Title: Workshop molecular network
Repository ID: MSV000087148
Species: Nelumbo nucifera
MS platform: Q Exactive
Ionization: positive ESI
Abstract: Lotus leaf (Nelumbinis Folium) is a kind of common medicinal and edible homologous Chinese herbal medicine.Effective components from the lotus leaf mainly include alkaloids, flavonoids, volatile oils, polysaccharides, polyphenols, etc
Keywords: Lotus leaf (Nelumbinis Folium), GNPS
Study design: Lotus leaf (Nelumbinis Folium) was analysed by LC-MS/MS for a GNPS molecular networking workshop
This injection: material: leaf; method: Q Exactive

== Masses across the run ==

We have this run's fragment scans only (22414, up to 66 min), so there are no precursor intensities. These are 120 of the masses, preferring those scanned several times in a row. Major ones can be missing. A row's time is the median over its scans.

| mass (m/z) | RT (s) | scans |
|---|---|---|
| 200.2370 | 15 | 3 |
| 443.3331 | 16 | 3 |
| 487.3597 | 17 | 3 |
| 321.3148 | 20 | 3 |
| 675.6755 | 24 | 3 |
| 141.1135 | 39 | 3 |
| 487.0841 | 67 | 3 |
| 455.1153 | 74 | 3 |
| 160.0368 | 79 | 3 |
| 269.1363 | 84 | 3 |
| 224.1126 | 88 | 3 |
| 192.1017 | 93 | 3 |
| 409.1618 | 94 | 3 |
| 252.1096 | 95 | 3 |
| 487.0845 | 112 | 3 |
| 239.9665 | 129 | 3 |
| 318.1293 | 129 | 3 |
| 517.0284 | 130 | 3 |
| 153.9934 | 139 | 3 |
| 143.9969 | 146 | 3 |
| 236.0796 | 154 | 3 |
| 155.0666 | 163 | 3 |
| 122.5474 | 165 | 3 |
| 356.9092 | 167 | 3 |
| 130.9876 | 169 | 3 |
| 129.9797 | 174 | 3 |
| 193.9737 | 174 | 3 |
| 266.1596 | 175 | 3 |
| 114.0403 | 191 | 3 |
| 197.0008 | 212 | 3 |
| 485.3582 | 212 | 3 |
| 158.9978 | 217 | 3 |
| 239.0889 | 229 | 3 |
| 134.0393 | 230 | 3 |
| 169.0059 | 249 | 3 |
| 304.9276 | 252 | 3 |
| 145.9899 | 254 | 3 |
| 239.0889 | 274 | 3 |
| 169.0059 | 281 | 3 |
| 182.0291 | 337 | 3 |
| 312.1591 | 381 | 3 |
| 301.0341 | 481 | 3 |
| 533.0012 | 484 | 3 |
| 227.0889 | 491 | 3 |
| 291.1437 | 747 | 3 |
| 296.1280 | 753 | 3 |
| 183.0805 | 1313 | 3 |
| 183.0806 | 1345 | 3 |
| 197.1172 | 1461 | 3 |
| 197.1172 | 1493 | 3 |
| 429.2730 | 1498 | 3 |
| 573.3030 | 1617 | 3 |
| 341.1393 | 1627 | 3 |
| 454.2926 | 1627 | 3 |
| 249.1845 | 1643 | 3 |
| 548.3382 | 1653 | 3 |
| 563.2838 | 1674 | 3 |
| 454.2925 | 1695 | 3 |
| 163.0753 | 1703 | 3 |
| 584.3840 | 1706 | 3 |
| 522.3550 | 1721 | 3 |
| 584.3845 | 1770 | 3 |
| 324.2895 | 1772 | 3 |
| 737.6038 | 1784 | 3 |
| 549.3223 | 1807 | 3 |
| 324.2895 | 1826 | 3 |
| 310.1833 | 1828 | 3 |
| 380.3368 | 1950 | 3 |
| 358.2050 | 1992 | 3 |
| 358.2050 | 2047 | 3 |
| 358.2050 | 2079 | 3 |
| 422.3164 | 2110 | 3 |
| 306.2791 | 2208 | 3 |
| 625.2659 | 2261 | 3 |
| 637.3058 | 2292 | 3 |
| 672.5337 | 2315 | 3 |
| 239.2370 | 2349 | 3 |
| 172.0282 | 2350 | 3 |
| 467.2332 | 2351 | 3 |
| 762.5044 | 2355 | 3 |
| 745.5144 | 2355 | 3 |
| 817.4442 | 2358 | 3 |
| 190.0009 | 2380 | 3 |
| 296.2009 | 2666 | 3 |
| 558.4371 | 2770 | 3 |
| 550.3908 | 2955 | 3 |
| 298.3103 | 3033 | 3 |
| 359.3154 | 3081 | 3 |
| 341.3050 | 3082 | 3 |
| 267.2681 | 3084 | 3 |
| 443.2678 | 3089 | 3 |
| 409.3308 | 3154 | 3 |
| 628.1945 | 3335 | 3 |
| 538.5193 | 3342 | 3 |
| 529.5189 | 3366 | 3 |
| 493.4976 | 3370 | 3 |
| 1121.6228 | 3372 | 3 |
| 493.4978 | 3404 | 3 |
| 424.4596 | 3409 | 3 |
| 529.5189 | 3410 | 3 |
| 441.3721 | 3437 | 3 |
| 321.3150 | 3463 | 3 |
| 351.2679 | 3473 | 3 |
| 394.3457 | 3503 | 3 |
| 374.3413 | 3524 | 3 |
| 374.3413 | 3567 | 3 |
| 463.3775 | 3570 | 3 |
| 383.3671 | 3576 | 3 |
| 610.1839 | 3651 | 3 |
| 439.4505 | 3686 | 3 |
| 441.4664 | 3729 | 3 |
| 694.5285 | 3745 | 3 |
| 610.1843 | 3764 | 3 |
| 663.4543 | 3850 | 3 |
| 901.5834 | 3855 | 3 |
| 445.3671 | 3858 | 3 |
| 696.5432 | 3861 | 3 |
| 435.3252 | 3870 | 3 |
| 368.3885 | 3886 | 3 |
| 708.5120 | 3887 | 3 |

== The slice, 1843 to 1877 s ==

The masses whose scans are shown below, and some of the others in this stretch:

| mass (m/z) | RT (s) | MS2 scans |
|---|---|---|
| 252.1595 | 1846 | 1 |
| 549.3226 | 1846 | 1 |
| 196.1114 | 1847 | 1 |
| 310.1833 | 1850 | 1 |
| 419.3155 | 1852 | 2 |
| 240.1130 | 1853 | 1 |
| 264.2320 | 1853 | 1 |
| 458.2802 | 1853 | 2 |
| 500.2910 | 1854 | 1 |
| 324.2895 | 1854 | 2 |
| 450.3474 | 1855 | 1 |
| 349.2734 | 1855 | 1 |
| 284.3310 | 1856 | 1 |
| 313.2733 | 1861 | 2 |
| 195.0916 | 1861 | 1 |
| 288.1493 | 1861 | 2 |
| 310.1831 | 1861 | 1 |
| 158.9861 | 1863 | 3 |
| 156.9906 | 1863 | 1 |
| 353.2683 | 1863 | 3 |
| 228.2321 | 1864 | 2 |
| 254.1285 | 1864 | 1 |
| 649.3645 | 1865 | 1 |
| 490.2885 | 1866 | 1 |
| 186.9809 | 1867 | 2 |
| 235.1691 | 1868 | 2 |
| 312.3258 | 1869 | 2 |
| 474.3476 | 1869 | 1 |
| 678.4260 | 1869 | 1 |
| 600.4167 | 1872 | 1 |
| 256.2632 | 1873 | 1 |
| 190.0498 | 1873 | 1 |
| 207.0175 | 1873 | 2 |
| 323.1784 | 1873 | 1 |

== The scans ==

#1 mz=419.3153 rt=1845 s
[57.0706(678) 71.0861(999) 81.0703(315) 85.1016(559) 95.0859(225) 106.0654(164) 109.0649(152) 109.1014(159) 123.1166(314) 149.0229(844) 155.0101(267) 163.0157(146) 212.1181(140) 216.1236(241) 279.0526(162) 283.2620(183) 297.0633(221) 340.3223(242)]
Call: Peaks explained: 149.0229 C8H5O3+, 71.0861 C5H11+, 57.0706 C4H9+. The ion is C26H43O4+. Confidence 0.99.
Ranked candidates for C26H42O4 [M+H]+:
- 0.10 Maxacalcitol, C=C1C(=CC=C2CCCC3(C)C2CCC3C(C)OCCC(C)(C)O)CC(O)CC1O
- 0.04 Diisononyl phthalate, CC(C)CCCCCCOC(=O)c1ccccc1C(=O)OCCCCCCC(C)C
- 0.86 none of these

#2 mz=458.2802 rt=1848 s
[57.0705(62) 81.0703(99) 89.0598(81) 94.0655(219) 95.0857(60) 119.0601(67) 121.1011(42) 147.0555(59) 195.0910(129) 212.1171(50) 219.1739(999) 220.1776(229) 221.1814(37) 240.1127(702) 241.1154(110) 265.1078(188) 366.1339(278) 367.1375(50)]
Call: Low-mass fragments fit 119.0601 C7H7N2+, 95.0857 C7H11+, 94.0655 C6H8N+, 89.0598 C4H9O2+, 81.0703 C6H9+.

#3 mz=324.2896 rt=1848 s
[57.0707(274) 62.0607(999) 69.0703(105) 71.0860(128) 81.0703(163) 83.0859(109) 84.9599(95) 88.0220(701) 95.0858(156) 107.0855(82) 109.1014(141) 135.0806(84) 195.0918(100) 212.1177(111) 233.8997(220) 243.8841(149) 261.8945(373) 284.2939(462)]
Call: Fragments: 81.0703 C6H9+, 62.0607 C2H8NO+, 57.0707 C4H9+. NAE 18:2, C20H37NO2, [M+H]+; N-acylethanolamine by its class-specific fragments. The chain is known only by its carbons and double bonds.

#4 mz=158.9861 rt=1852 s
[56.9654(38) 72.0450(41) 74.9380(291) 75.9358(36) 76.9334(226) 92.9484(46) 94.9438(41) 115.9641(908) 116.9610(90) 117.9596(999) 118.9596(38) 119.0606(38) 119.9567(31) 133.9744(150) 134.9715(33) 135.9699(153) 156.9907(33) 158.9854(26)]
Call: Likely inorganic or metal-containing ion. Confidence 0.80.

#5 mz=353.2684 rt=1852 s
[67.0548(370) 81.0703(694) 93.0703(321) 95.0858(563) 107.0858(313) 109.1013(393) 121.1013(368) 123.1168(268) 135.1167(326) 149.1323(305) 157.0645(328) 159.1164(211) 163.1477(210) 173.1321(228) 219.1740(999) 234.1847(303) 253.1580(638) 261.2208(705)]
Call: Tentatively the lipid MG 18:3 (C21H36O4, [M+H]+). Confidence 0.60.

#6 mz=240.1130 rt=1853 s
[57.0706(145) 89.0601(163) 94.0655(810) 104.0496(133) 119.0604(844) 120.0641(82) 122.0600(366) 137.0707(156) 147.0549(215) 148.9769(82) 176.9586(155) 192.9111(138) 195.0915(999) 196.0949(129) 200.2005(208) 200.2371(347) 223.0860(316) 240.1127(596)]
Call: Fragment formulas: 223.0860 C14H11N2O+, 195.0915 C13H11N2+, 147.0549 C8H7N2O+, 122.0600 C7H8NO+, 119.0604 C7H7N2+, 94.0655 C6H8N+. C14H14N3O+; most likely C14H13N3O as [M+H]+. No structure assigned. Confidence 0.95.

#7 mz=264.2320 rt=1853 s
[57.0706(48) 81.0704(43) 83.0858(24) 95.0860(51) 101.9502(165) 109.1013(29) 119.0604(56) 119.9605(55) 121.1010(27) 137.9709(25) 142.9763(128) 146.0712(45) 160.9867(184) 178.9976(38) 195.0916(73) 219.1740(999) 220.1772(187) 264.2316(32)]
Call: Fragments: 219.1740 C15H23O+, 95.0860 C7H11+, 81.0704 C6H9+, 57.0706 C4H9+. The ion is C17H30NO+. Confidence 0.92. Likely class: Benzene and substituted derivatives.

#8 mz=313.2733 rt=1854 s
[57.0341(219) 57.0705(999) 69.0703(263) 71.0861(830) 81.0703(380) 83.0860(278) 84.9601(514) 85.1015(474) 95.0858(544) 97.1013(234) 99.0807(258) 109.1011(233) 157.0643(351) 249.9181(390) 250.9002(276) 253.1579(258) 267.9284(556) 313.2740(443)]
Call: Fragments: 71.0861 C5H11+, 57.0705 C4H9+. The ion is C19H37O3+. Confidence 1.00.

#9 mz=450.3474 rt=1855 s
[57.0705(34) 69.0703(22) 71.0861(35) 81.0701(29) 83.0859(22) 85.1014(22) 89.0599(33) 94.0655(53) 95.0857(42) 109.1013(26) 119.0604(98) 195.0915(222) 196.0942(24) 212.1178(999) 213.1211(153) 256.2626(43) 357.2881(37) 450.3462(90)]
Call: Fragment formulas: 212.1178 C13H14N3+, 195.0915 C13H11N2+. C29H44N3O+; most likely C29H43N3O as [M+H]+. No structure assigned. Confidence 0.93.
Ranked candidates for C29H43N3O [M+H]+:
- 0.22 CCCCCCCCCCCCCCCC(=O)NC(=Nc1ccccc1)Nc1ccccc1 (in silico)
- 0.78 none of these

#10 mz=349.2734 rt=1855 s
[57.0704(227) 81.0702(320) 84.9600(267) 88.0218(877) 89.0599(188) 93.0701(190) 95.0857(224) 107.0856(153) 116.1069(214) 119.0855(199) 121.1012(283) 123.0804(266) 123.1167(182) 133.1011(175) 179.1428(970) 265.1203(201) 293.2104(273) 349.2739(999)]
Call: Assigned ions: 179.1428 C12H19O+, 81.0702 C6H9+. C22H37O3+; most likely C22H36O3 as [M+H]+. No structure assigned. Confidence 0.95.

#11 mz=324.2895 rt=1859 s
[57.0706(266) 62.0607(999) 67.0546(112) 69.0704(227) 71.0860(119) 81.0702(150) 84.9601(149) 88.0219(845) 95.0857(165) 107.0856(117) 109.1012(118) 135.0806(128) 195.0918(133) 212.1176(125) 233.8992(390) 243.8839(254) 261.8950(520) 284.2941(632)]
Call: Peaks explained: 135.0806 C9H11O+, 95.0857 C7H11+, 81.0702 C6H9+, 69.0704 C5H9+, 62.0607 C2H8NO+, 57.0706 C4H9+. Fragments are those of a N-acylethanolamine. Mass fits NAE 18:2, C20H37NO2, as [M+H]+.

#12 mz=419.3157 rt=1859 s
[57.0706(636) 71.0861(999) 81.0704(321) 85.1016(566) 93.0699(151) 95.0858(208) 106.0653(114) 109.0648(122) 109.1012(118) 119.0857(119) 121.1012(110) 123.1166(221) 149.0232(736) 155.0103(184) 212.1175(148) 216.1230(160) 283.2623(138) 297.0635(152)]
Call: Assigned product ions: 149.0232 C8H5O3+, 123.1166 C9H15+, 85.1016 C6H13+, 81.0704 C6H9+, 71.0861 C5H11+, 57.0706 C4H9+. C26H43O4+; most likely C26H42O4 as [M+H]+. No structure assigned. Confidence 0.81.

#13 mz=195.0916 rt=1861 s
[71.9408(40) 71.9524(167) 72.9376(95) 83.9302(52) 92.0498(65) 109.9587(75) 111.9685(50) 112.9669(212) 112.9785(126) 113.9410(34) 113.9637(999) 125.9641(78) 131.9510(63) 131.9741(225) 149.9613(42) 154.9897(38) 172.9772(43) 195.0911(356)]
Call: Likely inorganic or metal-containing ion. Confidence 0.80.

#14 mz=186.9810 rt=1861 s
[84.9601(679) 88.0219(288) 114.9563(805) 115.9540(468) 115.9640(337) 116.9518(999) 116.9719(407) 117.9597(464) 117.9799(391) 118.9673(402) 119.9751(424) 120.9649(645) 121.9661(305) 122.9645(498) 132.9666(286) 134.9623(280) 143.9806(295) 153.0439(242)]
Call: Likely inorganic or metal-containing ion. Confidence 0.80.

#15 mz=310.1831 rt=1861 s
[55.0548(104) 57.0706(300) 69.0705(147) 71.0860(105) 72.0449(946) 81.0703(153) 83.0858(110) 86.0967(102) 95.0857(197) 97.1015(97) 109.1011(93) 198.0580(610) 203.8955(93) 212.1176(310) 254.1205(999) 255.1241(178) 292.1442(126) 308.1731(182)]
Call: Fragments: 254.1205 C13H20NO2S+, 198.0580 C9H12NO2S+, 72.0449 C3H6NO+. C17H28NO2S+; most likely C17H27NO2S as [M+H]+. No structure assigned. Confidence 0.95.

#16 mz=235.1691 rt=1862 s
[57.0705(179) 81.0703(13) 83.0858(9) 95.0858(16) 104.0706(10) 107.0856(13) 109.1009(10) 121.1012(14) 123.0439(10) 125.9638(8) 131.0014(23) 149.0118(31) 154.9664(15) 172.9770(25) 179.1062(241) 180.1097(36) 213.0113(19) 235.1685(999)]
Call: Precursor loses C4H8 to 179.1062. Assigned ions: 179.1062 C11H15O2+, 121.1012 C9H13+, 95.0858 C7H11+, 57.0705 C4H9+. Tentatively 3,5-Ditert-butyl-4-hydroxybenzaldehyde, CC(C)(C)c1cc(C=O)cc(C(C)(C)C)c1O or a related isomer (C15H22O2, [M+H]+). Confidence 0.55.
Ranked candidates for C15H22O2 [M+H]+:
- 0.42 3,5-Ditert-butyl-4-hydroxybenzaldehyde, CC(C)(C)c1cc(C=O)cc(C(C)(C)C)c1O
- 0.06 3,5-Di-tert-butylsalicylaldehyde, CC(C)(C)c1cc(C=O)c(O)c(C(C)(C)C)c1
- 0.52 none of these

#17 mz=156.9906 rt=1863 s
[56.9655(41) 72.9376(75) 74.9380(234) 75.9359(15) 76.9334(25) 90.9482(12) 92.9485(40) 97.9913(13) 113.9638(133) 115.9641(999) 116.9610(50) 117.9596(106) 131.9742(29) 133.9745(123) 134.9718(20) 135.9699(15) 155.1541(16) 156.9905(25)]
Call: Likely inorganic or metal-containing ion. Confidence 0.80.

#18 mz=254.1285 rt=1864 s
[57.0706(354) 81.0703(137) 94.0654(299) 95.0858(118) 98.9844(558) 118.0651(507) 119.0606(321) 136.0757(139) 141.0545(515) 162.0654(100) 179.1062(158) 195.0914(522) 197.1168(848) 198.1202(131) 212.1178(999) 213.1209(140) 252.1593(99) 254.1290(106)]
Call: Fragment formulas: 212.1178 C13H14N3+, 195.0914 C13H11N2+, 118.0651 C8H8N+. C15H16N3O+; most likely C15H15N3O as [M+H]+. No structure assigned. Confidence 0.92.
Ranked candidates for C15H15N3O [M+H]+:
- 0.12 N-(N,N'-diphenylcarbamimidoyl)acetamide, CC(=O)NC(=Nc1ccccc1)Nc1ccccc1
- 0.04 CC(=O)N(C(N)=Nc1ccccc1)c1ccccc1 (in silico)
- 0.84 none of these

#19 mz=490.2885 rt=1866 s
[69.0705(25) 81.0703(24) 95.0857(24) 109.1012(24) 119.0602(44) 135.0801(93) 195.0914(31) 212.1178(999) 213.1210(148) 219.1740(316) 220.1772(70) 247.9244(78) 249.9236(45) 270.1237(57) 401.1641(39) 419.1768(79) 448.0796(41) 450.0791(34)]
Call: Low-mass fragments fit 135.0801 C9H11O+. Candidate ion formulas, none certain: C24H41N3NaO6+ 0.13.

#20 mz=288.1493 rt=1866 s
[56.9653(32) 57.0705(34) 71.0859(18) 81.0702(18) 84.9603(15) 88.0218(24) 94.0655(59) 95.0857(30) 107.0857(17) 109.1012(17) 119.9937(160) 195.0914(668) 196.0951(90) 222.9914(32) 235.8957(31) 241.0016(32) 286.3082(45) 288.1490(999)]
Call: Assigned ions: 195.0914 C13H11N2+, 95.0857 C7H11+, 94.0655 C6H8N+, 57.0705 C4H9+. Tentatively Triphenylguanidine, c1ccc(N=C(Nc2ccccc2)Nc2ccccc2)cc1 or a related isomer (C19H17N3, [M+H]+). Confidence 0.53.
Ranked candidates for C19H17N3 [M+H]+:
- 0.12 Triphenylguanidine, c1ccc(N=C(Nc2ccccc2)Nc2ccccc2)cc1
- 0.06 C.I. Basic Red 9, N=C1C=CC(=C(c2ccc(N)cc2)c2ccc(N)cc2)C=C1
- 0.82 none of these

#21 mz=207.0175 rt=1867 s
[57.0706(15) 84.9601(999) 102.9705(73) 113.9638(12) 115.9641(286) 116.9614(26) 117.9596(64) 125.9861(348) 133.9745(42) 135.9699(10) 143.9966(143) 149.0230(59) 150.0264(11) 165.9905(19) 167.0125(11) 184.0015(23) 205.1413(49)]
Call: Likely inorganic or metal-containing ion. Confidence 0.80.

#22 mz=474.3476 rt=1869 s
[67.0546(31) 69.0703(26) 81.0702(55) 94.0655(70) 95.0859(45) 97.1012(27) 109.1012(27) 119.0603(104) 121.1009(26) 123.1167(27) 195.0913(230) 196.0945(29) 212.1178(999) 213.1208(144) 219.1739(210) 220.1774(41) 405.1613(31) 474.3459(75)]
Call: Low-mass fragments fit 119.0603 C7H7N2+, 94.0655 C6H8N+, 81.0702 C6H9+.

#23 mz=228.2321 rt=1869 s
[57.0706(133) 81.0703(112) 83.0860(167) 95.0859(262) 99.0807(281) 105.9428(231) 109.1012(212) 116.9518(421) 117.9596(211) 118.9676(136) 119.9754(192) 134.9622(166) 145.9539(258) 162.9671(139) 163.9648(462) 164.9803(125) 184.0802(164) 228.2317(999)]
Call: Best ion formula, uncertain: C14H30NO+. This spectrum alone may not be enough to confirm it.

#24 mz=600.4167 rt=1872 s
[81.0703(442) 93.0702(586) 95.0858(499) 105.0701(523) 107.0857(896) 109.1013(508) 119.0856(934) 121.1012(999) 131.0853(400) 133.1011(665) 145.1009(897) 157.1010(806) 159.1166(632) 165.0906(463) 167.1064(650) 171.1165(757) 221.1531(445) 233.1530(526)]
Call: Low-mass fragments fit 157.1010 C12H13+, 145.1009 C11H13+, 121.1012 C9H13+, 119.0856 C9H11+, 107.0857 C8H11+.

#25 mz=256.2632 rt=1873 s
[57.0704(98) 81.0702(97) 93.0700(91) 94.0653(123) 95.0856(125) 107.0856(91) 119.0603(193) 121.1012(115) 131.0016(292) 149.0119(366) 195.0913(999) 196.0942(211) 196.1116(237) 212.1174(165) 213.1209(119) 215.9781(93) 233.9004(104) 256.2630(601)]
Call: Best ion formula, uncertain: C16H34NO+. Much of the strong signal is not assigned to this ion.

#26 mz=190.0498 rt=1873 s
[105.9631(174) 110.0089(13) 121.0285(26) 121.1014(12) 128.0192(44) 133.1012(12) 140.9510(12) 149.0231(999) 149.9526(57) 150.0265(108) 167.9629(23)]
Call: Best ion formula, uncertain: C10H8NO3+. Confidence 0.53.

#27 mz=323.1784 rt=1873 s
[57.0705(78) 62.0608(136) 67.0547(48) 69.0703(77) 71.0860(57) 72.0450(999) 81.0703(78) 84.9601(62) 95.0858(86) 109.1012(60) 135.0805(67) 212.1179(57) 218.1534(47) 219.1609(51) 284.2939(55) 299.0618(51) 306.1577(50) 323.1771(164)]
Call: Low-mass fragments fit 135.0805 C9H11O+, 109.1012 C8H13+, 95.0858 C7H11+, 81.0703 C6H9+, 69.0703 C5H9+.

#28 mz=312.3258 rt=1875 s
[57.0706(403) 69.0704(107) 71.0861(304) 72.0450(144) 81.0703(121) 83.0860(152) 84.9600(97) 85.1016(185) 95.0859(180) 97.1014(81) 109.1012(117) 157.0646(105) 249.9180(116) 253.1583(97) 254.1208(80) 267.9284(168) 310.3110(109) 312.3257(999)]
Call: Fragment formulas: 95.0859 C7H11+, 85.1016 C6H13+, 71.0861 C5H11+, 57.0706 C4H9+. C20H42NO+; most likely C20H41NO as [M+H]+. No structure assigned. Confidence 0.81.

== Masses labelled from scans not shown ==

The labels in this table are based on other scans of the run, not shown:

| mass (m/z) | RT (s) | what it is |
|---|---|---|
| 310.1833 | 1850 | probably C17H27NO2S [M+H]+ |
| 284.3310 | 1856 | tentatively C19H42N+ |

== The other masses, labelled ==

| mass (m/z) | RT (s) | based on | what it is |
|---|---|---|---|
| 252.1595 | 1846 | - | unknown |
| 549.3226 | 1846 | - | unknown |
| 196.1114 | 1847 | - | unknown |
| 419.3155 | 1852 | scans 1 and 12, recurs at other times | probably C26H42O4 [M+H]+ (perhaps background, or a peak's tail) |
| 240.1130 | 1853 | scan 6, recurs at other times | probably C14H13N3O [M+H]+ (perhaps background, or a peak's tail) |
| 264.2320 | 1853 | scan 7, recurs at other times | C17H30NO+ (perhaps background, or a peak's tail) |
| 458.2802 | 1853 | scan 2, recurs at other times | unknown (perhaps background, or a peak's tail) |
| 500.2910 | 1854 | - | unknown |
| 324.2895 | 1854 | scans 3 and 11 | NAE 18:2, C20H37NO2 [M+H]+ |
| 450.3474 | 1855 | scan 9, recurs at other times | probably C29H43N3O [M+H]+ (perhaps background, or a peak's tail) |
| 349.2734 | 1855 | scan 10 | probably C22H36O3 [M+H]+ |
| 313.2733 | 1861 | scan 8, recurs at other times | C19H37O3+ (perhaps background, or a peak's tail) |
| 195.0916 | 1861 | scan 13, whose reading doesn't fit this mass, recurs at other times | unknown (perhaps background, or a peak's tail) |
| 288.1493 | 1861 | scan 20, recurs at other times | tentatively Triphenylguanidine or an isomer, C19H17N3 [M+H]+, usually a lab contaminant (perhaps background, or a peak's tail) |
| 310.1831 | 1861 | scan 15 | probably C17H27NO2S [M+H]+ |
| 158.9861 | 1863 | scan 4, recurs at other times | probably an inorganic or metal-containing ion (perhaps background, or a peak's tail) |
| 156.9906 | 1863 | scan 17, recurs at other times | probably an inorganic or metal-containing ion (perhaps background, or a peak's tail) |
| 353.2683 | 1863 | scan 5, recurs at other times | tentatively MG 18:3, C21H36O4 [M+H]+ (perhaps background, or a peak's tail) |
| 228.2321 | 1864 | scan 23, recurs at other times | tentatively C14H30NO+ (perhaps background, or a peak's tail) |
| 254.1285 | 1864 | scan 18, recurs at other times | probably C15H15N3O [M+H]+ (perhaps background, or a peak's tail) |
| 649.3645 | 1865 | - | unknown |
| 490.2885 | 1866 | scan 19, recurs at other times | unknown (perhaps background, or a peak's tail) |
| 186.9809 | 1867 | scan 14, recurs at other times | probably an inorganic or metal-containing ion (perhaps background, or a peak's tail) |
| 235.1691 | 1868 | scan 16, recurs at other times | tentatively 3,5-Ditert-butyl-4-hydroxybenzaldehyde or an isomer, C15H22O2 [M+H]+, usually a lab contaminant (perhaps background, or a peak's tail) |
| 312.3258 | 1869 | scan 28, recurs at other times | probably C20H41NO [M+H]+ (perhaps background, or a peak's tail) |
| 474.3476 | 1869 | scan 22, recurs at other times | unknown (perhaps background, or a peak's tail) |
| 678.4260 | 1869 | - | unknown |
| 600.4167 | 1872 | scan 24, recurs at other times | unknown (perhaps background, or a peak's tail) |
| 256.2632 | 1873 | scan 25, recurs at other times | tentatively C16H34NO+ (the spectrum may be mixed) (perhaps background, or a peak's tail) |
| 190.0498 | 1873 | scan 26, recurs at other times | tentatively C10H8NO3+ (perhaps background, or a peak's tail) |
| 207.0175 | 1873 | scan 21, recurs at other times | probably an inorganic or metal-containing ion (perhaps background, or a peak's tail) |
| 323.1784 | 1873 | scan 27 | unknown |